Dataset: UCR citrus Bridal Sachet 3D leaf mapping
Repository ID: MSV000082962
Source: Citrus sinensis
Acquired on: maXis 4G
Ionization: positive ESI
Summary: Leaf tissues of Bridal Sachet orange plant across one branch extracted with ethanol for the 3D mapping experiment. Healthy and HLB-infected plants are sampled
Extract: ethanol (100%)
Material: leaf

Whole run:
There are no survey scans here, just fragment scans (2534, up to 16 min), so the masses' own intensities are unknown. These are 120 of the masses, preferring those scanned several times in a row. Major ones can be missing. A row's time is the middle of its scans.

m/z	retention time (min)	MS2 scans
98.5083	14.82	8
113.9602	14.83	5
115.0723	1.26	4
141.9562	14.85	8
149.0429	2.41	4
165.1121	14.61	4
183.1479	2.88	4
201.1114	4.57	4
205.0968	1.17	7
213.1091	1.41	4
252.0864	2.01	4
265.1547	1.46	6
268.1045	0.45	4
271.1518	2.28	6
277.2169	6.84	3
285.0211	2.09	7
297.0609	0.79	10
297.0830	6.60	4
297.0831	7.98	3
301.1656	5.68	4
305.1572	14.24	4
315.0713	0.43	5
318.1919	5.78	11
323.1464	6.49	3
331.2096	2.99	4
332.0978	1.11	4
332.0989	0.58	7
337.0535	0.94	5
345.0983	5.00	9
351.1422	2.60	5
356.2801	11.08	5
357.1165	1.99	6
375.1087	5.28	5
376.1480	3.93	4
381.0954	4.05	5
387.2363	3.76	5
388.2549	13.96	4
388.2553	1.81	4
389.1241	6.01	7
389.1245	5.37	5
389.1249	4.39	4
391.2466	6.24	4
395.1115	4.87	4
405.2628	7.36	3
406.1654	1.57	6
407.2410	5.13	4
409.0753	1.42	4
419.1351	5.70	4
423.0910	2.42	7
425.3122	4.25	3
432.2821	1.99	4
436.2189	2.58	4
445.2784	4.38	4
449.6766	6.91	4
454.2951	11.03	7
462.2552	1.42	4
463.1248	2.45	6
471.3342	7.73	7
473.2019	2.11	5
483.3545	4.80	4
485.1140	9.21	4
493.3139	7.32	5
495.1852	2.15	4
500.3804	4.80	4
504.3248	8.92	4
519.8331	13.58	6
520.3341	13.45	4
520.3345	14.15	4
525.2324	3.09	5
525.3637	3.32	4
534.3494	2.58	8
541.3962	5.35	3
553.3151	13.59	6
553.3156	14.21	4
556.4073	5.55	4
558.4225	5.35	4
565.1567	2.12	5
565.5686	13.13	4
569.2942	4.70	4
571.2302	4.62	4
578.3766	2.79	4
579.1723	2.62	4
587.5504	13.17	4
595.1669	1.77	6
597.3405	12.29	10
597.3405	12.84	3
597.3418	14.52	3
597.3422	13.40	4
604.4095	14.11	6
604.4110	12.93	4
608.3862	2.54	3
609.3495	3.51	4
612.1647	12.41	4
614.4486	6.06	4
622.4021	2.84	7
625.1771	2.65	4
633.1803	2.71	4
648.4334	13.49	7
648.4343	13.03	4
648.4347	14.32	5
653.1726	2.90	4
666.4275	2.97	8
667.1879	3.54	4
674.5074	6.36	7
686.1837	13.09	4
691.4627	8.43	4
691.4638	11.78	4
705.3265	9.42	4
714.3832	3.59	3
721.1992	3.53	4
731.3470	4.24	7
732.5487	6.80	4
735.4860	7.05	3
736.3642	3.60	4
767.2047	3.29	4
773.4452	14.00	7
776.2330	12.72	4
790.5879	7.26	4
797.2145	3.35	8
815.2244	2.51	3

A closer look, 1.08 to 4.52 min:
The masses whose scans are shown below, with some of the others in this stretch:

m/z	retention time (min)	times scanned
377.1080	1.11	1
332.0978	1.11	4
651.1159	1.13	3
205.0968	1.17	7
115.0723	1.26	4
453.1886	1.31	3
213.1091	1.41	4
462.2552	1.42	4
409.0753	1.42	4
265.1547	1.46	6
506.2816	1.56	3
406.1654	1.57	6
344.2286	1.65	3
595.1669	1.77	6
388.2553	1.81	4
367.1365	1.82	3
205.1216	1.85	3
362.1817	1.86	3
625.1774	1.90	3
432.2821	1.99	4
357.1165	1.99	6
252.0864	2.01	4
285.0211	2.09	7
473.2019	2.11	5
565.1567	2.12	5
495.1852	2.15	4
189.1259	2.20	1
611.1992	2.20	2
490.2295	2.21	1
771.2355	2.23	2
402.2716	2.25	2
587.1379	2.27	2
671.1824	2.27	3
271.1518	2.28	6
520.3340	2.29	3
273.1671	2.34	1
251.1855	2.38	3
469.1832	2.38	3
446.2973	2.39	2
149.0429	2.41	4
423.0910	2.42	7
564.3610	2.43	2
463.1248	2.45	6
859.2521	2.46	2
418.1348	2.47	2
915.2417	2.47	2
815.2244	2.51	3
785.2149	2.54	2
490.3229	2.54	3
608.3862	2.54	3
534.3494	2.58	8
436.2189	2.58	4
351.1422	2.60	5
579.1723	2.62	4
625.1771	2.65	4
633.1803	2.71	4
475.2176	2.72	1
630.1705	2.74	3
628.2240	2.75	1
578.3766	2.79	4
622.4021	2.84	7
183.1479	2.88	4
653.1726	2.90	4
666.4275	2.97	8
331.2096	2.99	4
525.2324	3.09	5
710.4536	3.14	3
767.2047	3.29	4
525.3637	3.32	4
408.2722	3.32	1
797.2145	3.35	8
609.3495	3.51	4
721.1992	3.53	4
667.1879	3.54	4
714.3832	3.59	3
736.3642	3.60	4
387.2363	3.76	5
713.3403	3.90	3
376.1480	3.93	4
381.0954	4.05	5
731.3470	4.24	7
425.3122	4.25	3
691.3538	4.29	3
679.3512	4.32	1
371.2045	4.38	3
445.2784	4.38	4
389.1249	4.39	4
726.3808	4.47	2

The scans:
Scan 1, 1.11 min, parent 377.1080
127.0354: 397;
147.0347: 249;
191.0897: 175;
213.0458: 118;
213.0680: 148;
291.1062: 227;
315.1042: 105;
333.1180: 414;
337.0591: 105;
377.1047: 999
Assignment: Neutral losses: CO2 to 333.1180, C3H2O3 to 291.1062. Formula: undetermined. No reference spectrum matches.

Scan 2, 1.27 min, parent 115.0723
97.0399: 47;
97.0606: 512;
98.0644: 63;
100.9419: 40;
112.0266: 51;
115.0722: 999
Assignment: Neutral losses: H2O to 97.0606. Formula: undetermined. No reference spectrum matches.

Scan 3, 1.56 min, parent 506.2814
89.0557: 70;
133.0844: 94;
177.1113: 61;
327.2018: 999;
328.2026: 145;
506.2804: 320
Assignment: Ion C20H44NO13+, likely [M+NH4]+ of C20H40O13; structure open.
Peaks:
- 133.0844 C6H13O3+
- 177.1113 C8H17O4+
- 327.2018 C14H31O8+
- 506.2804 C20H44NO13+ precursor
Structure candidates for C20H40O13 [M+NH4]+, most likely first:
- OCCOCCOCCOCCOCCOCCOCCOC1OC(CO)C(O)C(O)C1O (in silico) (20%)
- other (80%)

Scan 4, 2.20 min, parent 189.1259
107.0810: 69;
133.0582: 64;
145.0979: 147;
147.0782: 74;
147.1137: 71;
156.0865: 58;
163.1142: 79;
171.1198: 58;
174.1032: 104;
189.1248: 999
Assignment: Composition C13H17O+; not identified further. This scan alone may not settle the call.

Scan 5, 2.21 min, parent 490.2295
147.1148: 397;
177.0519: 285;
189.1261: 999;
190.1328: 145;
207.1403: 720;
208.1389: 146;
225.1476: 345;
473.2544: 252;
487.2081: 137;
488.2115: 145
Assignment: Best ion formula, uncertain: C22H36NO11+.

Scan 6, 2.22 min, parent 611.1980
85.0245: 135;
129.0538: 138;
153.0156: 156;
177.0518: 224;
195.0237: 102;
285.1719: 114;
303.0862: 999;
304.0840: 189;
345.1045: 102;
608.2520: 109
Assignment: Likely Hesperidin, COc1ccc(C2CC(=O)c3c(O)cc(OC4OC(COC5OC(C)C(O)C(O)C5O)C(O)C(O)C4O)cc3O2)cc1O or a close isomer (C28H34O15, [M+H]+). Likely class: Flavonoids.
Peaks:
- 129.0538 C6H9O3+
- 303.0862 C16H15O6+
- 345.1045 C11H21O12+
Structure candidates for C28H34O15 [M+H]+, most likely first:
- Hesperidin, COc1ccc(C2CC(=O)c3c(O)cc(OC4OC(COC5OC(C)C(O)C(O)C5O)C(O)C(O)C4O)cc3O2)cc1O (26%)
- Neohesperidin, COc1ccc(C2CC(=O)c3c(O)cc(OC4OC(CO)C(O)C(O)C4OC4OC(C)C(O)C(O)C4O)cc3O2)cc1O (8%)
- Clematin, COc1cc(C2CC(=O)c3c(O)cc(OC4OC(COC5OC(C)C(O)C(O)C5O)C(O)C(O)C4O)cc3O2)ccc1O (8%)
- COc1ccc(C2CC(=O)c3c(O)cc(OC4OC(C)C(O)C(O)C4OC4OC(CO)C(O)C(O)C4O)cc3O2)cc1O (6%)
- COc1cc(O)cc(C2CC(=O)c3c(O)cc(OC4OC(CO)C(O)C(O)C4OC4OC(C)C(O)C(O)C4O)cc3O2)c1 (4%)
- other (48%)

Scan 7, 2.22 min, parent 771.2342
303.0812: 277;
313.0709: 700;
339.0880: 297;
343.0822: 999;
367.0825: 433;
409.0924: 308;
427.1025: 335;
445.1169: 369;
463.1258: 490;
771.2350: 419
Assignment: Tentatively 7-O-[alpha-rhamnosyl-(1->2)-glucosyl]isoscoparin, COc1cc(-c2cc(=O)c3c(O)c(C4OC(CO)C(O)C(O)C4O)c(OC4OC(CO)C(O)C(O)C4OC4OC(C)C(O)C(O)C4O)cc3o2)ccc1O or a related isomer (C34H42O20, [M+H]+).
Peaks:
- 313.0709 C17H13O6+
- 343.0822 C18H15O7+
- 445.1169 C15H25O15+
- 771.2350 C34H43O20+ precursor

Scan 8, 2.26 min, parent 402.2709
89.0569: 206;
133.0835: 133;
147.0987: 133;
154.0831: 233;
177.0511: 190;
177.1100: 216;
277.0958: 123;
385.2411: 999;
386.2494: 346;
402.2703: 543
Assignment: Composition C17H40NO9+; not identified further. This scan alone may not settle the call.

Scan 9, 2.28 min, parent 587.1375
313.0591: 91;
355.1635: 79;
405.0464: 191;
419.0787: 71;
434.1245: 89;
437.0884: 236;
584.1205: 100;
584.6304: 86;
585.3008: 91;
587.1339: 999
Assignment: Best ion formula, uncertain: C26H28NaO14+.
Peaks:
- 405.0464 C18H13O11+

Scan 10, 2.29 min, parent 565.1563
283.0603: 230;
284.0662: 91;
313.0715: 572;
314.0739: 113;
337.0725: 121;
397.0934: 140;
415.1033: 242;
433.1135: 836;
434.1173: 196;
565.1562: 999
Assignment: Ion C26H29O14+, likely [M+H]+ of C26H28O14; structure open. Likely class: Flavonoids.
Peaks:
- 283.0603 C16H11O5+
- 313.0715 C17H13O6+
- 433.1135 C21H21O10+
- 565.1562 C26H29O14+ precursor
Structure candidates for C26H28O14 [M+H]+, most likely first:
- Isovitexin 2''-O-arabinoside, O=c1cc(-c2ccc(O)cc2)oc2cc(O)c(C3OC(CO)C(O)C(O)C3OC3OCC(O)C(O)C3O)c(O)c12 (10%)
- O=c1cc(-c2ccc(O)cc2)oc2c(C3OC(CO)C(O)C(O)C3OC3OCC(O)C(O)C3O)c(O)cc(O)c12 (6%)
- O=c1cc(-c2ccc(O)cc2)oc2c(C3OC(CO)C(O)C(O)C3OC3OC(CO)C(O)C3O)c(O)cc(O)c12 (4%)
- other (80%)

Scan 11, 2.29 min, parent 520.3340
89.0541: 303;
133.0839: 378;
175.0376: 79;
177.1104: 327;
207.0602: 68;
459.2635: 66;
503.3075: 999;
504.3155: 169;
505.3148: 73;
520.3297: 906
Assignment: [M+NH4]+ of C22H46O12, probably undecaethylene glycol, OCCOCCOCCOCCOCCOCCOCCOCCOCCOCCOCCO. This scan alone may not settle the call.
Peaks:
- 133.0839 C6H13O3+ (piece *CCOCCOCCO)
- 175.0376 C10H7O3+
- 177.1104 C8H17O4+ (piece *CCOCCOCCOCCO)
- 503.3075 C22H47O12+ (NH3 lost)
- 520.3297 C22H50NO12+ precursor
Structure candidates for C22H46O12 [M+NH4]+, most likely first:
- undecaethylene glycol, OCCOCCOCCOCCOCCOCCOCCOCCOCCOCCOCCO (78%)
- other (22%)

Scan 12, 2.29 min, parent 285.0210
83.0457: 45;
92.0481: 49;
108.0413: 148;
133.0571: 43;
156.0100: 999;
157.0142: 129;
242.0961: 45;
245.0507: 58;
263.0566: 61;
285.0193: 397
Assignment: Tentatively Sulfaclozine, Nc1ccc(S(=O)(=O)Nc2cncc(Cl)n2)cc1 (C10H9ClN4O2S, [M+H]+).
Peaks:
- 92.0481 C6H6N+
- 156.0100 C6H6NO2S+
- 285.0193 C10H10ClN4O2S+ precursor
Structure candidates for C10H9ClN4O2S [M+H]+, most likely first:
- Sulfaclozine, Nc1ccc(S(=O)(=O)Nc2cncc(Cl)n2)cc1 (58%)
- Sulfachloropyridazine, Nc1ccc(S(=O)(=O)Nc2ccc(Cl)nn2)cc1 (34%)
- sulfachlorpyrazine, Nc1ccc(S(=O)(=O)Nc2cnc(Cl)cn2)cc1 (4%)
- other (4%)

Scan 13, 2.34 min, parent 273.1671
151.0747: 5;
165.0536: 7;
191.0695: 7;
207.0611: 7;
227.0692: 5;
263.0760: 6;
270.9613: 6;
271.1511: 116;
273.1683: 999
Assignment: Composition C12H26NaO5+; not identified further. Another ion of the same compound would help confirm this.

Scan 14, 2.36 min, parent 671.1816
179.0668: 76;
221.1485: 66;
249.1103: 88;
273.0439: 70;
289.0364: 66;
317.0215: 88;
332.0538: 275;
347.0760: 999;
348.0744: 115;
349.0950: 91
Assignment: Ion C29H35O18+, likely [M+H]+ of C29H34O18; structure open.
Peaks:
- 249.1103 C14H17O4+
- 273.0439 C7H13O11+
- 289.0364 C7H13O12+
- 347.0760 C17H15O8+
- 349.0950 C10H21O13+

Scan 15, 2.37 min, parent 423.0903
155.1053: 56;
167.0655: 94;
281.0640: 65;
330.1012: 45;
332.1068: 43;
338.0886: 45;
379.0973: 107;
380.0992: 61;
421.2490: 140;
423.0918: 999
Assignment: Best ion formula, uncertain: C17H20NaO11+. This scan alone may not settle the call.

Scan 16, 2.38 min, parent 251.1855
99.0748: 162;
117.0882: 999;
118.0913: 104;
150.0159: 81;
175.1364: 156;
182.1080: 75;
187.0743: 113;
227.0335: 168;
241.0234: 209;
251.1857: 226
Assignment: Best ion formula, uncertain: C12H27O5+. This scan alone may not settle the call. Some main peaks are unassigned, so the spectrum may be mixed.

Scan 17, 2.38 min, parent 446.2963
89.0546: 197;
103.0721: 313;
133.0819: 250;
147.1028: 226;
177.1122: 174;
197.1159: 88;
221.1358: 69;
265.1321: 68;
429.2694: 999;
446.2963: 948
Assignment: Composition C19H44NO10+; not identified further.
Peaks:
- 177.1122 C8H17O4+
- 197.1159 C11H17O3+
- 221.1358 C10H21O5+
- 429.2694 C19H41O10+ (NH3 lost)
- 446.2963 C19H44NO10+ precursor

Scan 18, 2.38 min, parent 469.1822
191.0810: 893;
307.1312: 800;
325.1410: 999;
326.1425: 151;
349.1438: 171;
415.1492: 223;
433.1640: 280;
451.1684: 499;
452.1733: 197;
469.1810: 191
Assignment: Neutral losses: H2O to 451.1684, 3 H2O to 415.1492, C6H10O5 to 307.1312. Formula: undetermined. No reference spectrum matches.

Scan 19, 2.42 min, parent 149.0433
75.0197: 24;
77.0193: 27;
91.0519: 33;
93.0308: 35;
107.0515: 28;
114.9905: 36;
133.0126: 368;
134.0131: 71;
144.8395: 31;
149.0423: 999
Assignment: Ion C5H9O5+, likely [M+H]+ of C5H8O5; structure open. This scan alone may not settle the call.
Peaks:
- 133.0126 C4H5O5+ (CH4 lost)
- 149.0423 C5H9O5+ precursor
Structure candidates for C5H8O5 [M+H]+, most likely first:
- Ribono-1,4-lactone, O=C1OC(CO)C(O)C1O (22%)
- other (78%)

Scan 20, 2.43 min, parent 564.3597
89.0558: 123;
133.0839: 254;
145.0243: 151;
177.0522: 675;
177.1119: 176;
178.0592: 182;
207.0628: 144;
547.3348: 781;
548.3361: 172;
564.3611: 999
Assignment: [M+NH4]+ of C24H50O13, probably dodecaethylene glycol, OCCOCCOCCOCCOCCOCCOCCOCCOCCOCCOCCOCCO. This scan alone may not settle the call.
Peaks:
- 133.0839 C6H13O3+ (piece *CCOCCOCCO)
- 177.0522 C10H9O3+
- 177.1119 C8H17O4+ (piece *CCOCCOCCOCCO)
- 207.0628 C11H11O4+
- 547.3348 C24H51O13+ (NH3 lost)
- 564.3611 C24H54NO13+ precursor
Structure candidates for C24H50O13 [M+NH4]+, most likely first:
- dodecaethylene glycol, OCCOCCOCCOCCOCCOCCOCCOCCOCCOCCOCCOCCO (78%)
- other (22%)

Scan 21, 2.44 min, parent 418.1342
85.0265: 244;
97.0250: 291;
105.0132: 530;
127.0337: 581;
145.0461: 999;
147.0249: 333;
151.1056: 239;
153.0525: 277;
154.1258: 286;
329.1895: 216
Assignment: Best ion formula, uncertain: C17H24NO11+. This scan alone may not settle the call. Some main peaks are unassigned, so the spectrum may be mixed.

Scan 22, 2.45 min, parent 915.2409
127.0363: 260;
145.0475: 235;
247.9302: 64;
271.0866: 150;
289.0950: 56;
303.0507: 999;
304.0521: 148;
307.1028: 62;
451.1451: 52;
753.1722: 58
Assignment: Best ion formula, uncertain: C39H47O25+.
Peaks:
- 145.0475 C6H9O4+
- 303.0507 C15H11O7+
- 307.1028 C12H19O9+
- 753.1722 C29H37O23+

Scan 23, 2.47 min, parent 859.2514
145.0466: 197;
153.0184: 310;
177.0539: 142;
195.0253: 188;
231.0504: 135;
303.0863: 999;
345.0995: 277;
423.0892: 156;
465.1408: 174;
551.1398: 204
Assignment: Best ion formula, uncertain: C37H47O23+. Likely class: Flavonoids.
Peaks:
- 153.0184 C7H5O4+
- 177.0539 C10H9O3+
- 231.0504 C9H11O7+
- 303.0863 C16H15O6+
- 345.0995 C11H21O12+
- 423.0892 C19H19O11+

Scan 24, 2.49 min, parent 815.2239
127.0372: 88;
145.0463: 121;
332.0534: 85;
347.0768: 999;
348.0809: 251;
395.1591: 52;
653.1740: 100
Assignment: Ion C35H43O22+, likely [M+H]+ of C35H42O22; structure open.
Peaks:
- 127.0372 C6H7O3+
- 347.0768 C17H15O8+
- 395.1591 C27H23O3+
Structure candidates for C35H42O22 [M+H]+, most likely first:
- COc1cc(-c2oc3c(OC)c(O)cc(O)c3c(=O)c2OC2OC(COC(=O)CC(C)(O)CC(=O)OC3OC(CO)C(O)C(O)C3O)C(O)C(O)C2O)ccc1O (16%)
- other (84%)

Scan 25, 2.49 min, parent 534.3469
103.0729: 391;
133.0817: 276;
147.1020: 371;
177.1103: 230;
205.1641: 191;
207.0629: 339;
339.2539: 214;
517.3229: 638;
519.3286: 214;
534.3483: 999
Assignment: Best ion formula, uncertain: C23H52NO12+.

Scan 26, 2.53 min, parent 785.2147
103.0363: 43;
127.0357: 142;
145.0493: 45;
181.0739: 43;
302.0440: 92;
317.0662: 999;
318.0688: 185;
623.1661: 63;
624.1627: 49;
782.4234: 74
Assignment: Ion C34H41O21+, likely [M+H]+ of C34H40O21; structure open.
Peaks:
- 145.0493 C6H9O4+
- 317.0662 C16H13O7+

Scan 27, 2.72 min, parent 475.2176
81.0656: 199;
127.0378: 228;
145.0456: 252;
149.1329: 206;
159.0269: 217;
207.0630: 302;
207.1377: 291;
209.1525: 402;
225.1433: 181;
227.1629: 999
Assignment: Best ion formula, uncertain: C22H35O11+.
Peaks:
- 127.0378 C6H7O3+
- 149.1329 C11H17+
- 159.0269 C6H7O5+
- 207.0630 C11H11O4+
- 207.1377 C13H19O2+
- 209.1525 C13H21O2+
- 227.1629 C13H23O3+

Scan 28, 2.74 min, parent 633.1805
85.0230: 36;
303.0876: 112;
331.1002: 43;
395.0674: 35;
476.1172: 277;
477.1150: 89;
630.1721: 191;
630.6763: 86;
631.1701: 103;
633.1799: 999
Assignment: Likely COc1cc(C2CC(=O)c3c(O)cc(OC4OC(CO)C(O)C(O)C4OC4OC(C)C(O)C(O)C4O)cc3O2)ccc1O or a close isomer (C28H34O15, [M+Na]+).
Peaks:
- 303.0876 C16H15O6+
- 633.1799 C28H34NaO15+ precursor

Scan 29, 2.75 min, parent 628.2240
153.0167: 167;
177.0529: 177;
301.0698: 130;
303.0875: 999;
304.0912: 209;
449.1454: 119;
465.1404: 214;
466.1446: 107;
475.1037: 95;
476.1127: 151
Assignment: Comes out with scan 28, and the two masses fit one molecule, C28H34O15, as [M+Na]+ there and [M+NH4]+ here. So this ion is probably C28H38NO15+.
Peaks:
- 153.0167 C7H5O4+
- 177.0529 C10H9O3+
- 301.0698 C16H13O6+
- 475.1037 C19H23O14+

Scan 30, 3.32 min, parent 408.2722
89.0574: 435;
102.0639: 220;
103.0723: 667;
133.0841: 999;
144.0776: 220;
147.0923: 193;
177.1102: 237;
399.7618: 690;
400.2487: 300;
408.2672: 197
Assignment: Best ion formula, uncertain: C23H38NO5+. Another ion of the same compound would help confirm this. Some main peaks are unassigned, so the spectrum may be mixed.

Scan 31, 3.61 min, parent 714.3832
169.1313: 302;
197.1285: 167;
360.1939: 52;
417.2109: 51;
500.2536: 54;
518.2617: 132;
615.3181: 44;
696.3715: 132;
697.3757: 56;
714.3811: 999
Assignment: Ion C35H52N7O9+, likely [M+H]+ of C35H51N7O9; structure open. Likely class: Carboxylic acids and derivatives.
Peaks:
- 197.1285 C10H17N2O2+
- 696.3715 C35H50N7O8+ (H2O lost)
- 714.3811 C35H52N7O9+ precursor
Structure candidates for C35H51N7O9 [M+H]+, most likely first:
- CC(C)C1NC(=O)C2CCCN2C(=O)C(C(C)C)NC(=O)C2CCCN2C(=O)C(C(C)O)NC(=O)CNC(=O)C(Cc2ccc(O)cc2)NC1=O (in silico) (21%)
- other (79%)

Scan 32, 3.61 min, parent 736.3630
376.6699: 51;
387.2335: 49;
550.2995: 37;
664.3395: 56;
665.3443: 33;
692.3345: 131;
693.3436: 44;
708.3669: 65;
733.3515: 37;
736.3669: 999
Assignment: Elutes with scan 31, and together they fit one molecule, C35H51N7O9, as [M+H]+ there and [M+Na]+ here. That would make the ion C35H51N7NaO9+.
Peaks:
- 708.3669 C34H51N7NaO8+ (CO lost)
- 736.3669 C35H51N7NaO9+ precursor

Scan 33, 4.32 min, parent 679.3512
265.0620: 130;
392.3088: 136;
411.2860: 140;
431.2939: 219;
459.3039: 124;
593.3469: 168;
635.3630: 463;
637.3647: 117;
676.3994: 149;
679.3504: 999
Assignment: Neutral losses: CO2 to 635.3630, C3H2O3 to 593.3469. Formula: undetermined. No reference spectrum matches.

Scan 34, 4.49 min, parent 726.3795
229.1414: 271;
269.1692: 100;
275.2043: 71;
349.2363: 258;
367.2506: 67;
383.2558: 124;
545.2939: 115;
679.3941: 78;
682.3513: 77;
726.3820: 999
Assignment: Ion C34H53N7NaO9+, likely [M+Na]+ of C34H53N7O9; structure open. This scan alone may not settle the call.
Peaks:
- 275.2043 C12H27N4O3+
- 726.3820 C34H53N7NaO9+ precursor

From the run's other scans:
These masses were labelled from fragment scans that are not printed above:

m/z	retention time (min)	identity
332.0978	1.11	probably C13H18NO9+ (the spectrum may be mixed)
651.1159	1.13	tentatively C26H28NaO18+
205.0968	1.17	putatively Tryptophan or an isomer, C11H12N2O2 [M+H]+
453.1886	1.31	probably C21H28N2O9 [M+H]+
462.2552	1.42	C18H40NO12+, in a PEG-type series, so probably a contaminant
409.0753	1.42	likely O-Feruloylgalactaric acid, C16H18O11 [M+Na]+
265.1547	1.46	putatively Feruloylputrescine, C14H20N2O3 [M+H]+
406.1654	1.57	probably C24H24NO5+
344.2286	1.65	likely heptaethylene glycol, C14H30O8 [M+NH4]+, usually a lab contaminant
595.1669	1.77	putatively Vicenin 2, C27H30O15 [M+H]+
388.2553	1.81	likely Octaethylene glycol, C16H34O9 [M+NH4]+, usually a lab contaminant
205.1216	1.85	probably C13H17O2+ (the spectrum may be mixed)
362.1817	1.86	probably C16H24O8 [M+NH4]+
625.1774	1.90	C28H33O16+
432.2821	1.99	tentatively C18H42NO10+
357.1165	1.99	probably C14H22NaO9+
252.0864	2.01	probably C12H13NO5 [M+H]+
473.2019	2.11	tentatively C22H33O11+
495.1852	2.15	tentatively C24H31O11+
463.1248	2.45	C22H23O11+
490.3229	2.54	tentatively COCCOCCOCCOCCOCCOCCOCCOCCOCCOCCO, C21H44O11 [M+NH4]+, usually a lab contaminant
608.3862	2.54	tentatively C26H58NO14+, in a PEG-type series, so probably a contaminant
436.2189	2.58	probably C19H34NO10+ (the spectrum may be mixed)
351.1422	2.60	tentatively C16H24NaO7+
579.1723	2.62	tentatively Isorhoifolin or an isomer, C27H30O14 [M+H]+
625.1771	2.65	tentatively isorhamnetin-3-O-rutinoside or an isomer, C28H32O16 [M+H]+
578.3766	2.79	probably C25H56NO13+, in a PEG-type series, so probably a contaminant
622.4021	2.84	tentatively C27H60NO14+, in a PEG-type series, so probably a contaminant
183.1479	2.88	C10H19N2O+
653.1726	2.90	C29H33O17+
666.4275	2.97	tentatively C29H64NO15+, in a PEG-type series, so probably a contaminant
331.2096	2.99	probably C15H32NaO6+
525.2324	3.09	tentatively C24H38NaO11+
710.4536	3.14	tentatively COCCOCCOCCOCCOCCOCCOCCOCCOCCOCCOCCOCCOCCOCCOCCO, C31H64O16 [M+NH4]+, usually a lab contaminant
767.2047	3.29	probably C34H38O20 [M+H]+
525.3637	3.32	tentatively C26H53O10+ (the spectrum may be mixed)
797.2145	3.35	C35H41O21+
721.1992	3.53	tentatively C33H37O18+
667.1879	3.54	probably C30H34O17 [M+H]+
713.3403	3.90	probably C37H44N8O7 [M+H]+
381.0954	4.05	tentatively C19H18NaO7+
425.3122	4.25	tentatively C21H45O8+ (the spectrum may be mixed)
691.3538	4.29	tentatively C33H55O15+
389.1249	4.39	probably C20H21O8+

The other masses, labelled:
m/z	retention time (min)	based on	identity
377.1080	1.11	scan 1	unassigned
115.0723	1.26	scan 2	unassigned
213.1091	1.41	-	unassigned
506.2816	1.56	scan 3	probably C20H40O13 [M+NH4]+, in a PEG-type series, so probably a contaminant
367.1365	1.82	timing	probably [M+Na]+ of the molecule that gives 362.1817 (C16H24O8)
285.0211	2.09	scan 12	tentatively Sulfaclozine, C10H9ClN4O2S [M+H]+, often an added standard
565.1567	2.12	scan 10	probably C26H28O14 [M+H]+
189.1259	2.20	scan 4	probably C13H17O+
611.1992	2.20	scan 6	likely Hesperidin or an isomer, C28H34O15 [M+H]+
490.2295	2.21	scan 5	tentatively C22H36NO11+
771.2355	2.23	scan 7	tentatively 7-O-[alpha-rhamnosyl-(1->2)-glucosyl]isoscoparin or an isomer, C34H42O20 [M+H]+
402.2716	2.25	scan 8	probably C17H40NO9+, in a PEG-type series, so probably a contaminant
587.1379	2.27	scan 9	tentatively C26H28NaO14+
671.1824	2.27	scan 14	probably C29H34O18 [M+H]+
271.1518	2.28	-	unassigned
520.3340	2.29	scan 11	likely undecaethylene glycol, C22H46O12 [M+NH4]+, usually a lab contaminant
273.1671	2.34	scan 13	probably C12H26NaO5+
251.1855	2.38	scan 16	tentatively C12H27O5+ (the spectrum may be mixed)
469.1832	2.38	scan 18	unassigned
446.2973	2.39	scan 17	C19H44NO10+, in a PEG-type series, so probably a contaminant
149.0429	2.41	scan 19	probably C5H8O5 [M+H]+
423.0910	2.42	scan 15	tentatively C17H20NaO11+
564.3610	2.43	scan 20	likely dodecaethylene glycol, C24H50O13 [M+NH4]+, usually a lab contaminant
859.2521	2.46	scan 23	tentatively C37H47O23+
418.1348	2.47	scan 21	tentatively C17H24NO11+ (the spectrum may be mixed)
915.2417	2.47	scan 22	tentatively C39H47O25+
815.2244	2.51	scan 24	probably C35H42O22 [M+H]+
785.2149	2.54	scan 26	probably C34H40O21 [M+H]+
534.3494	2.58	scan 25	tentatively C23H52NO12+, in a PEG-type series, so probably a contaminant
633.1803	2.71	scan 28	likely COc1cc(C2CC(=O)c3c(O)cc(OC4OC(CO)C(O)C(O)C4OC4OC(C)C(O)C(O)C4O)cc3O2)ccc1O or an isomer, C28H34O15 [M+Na]+
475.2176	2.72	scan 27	tentatively C22H35O11+
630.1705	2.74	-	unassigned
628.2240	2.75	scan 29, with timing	probably [M+NH4]+ of the molecule that gives 633.1803 (C28H34O15)
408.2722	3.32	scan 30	tentatively C23H38NO5+ (the spectrum may be mixed)
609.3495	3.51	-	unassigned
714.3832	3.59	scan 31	probably C35H51N7O9 [M+H]+
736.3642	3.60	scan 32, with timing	probably [M+Na]+ of the molecule that gives 714.3832 (C35H51N7O9)
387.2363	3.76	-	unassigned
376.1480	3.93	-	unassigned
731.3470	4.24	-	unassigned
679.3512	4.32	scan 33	unassigned
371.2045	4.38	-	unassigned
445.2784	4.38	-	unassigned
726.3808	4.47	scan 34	probably C34H53N7O9 [M+Na]+

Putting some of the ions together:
- At 1.86 min, 2 masses probably come from one molecule, C16H24O8: 362.1817 [M+NH4]+ and 367.1365 [M+Na]+.
- At 2.71 min, 2 masses probably come from one molecule, likely COc1cc(C2CC(=O)c3c(O)cc(OC4OC(CO)C(O)C(O)C4OC4OC(C)C(O)C(O)C4O)cc3O2)ccc1O or an isomer (C28H34O15): 633.1803 [M+Na]+ and 628.2240 [M+NH4]+.
- At 3.59 min, 2 masses probably come from one molecule, C35H51N7O9: 714.3832 [M+H]+ and 736.3642 [M+Na]+.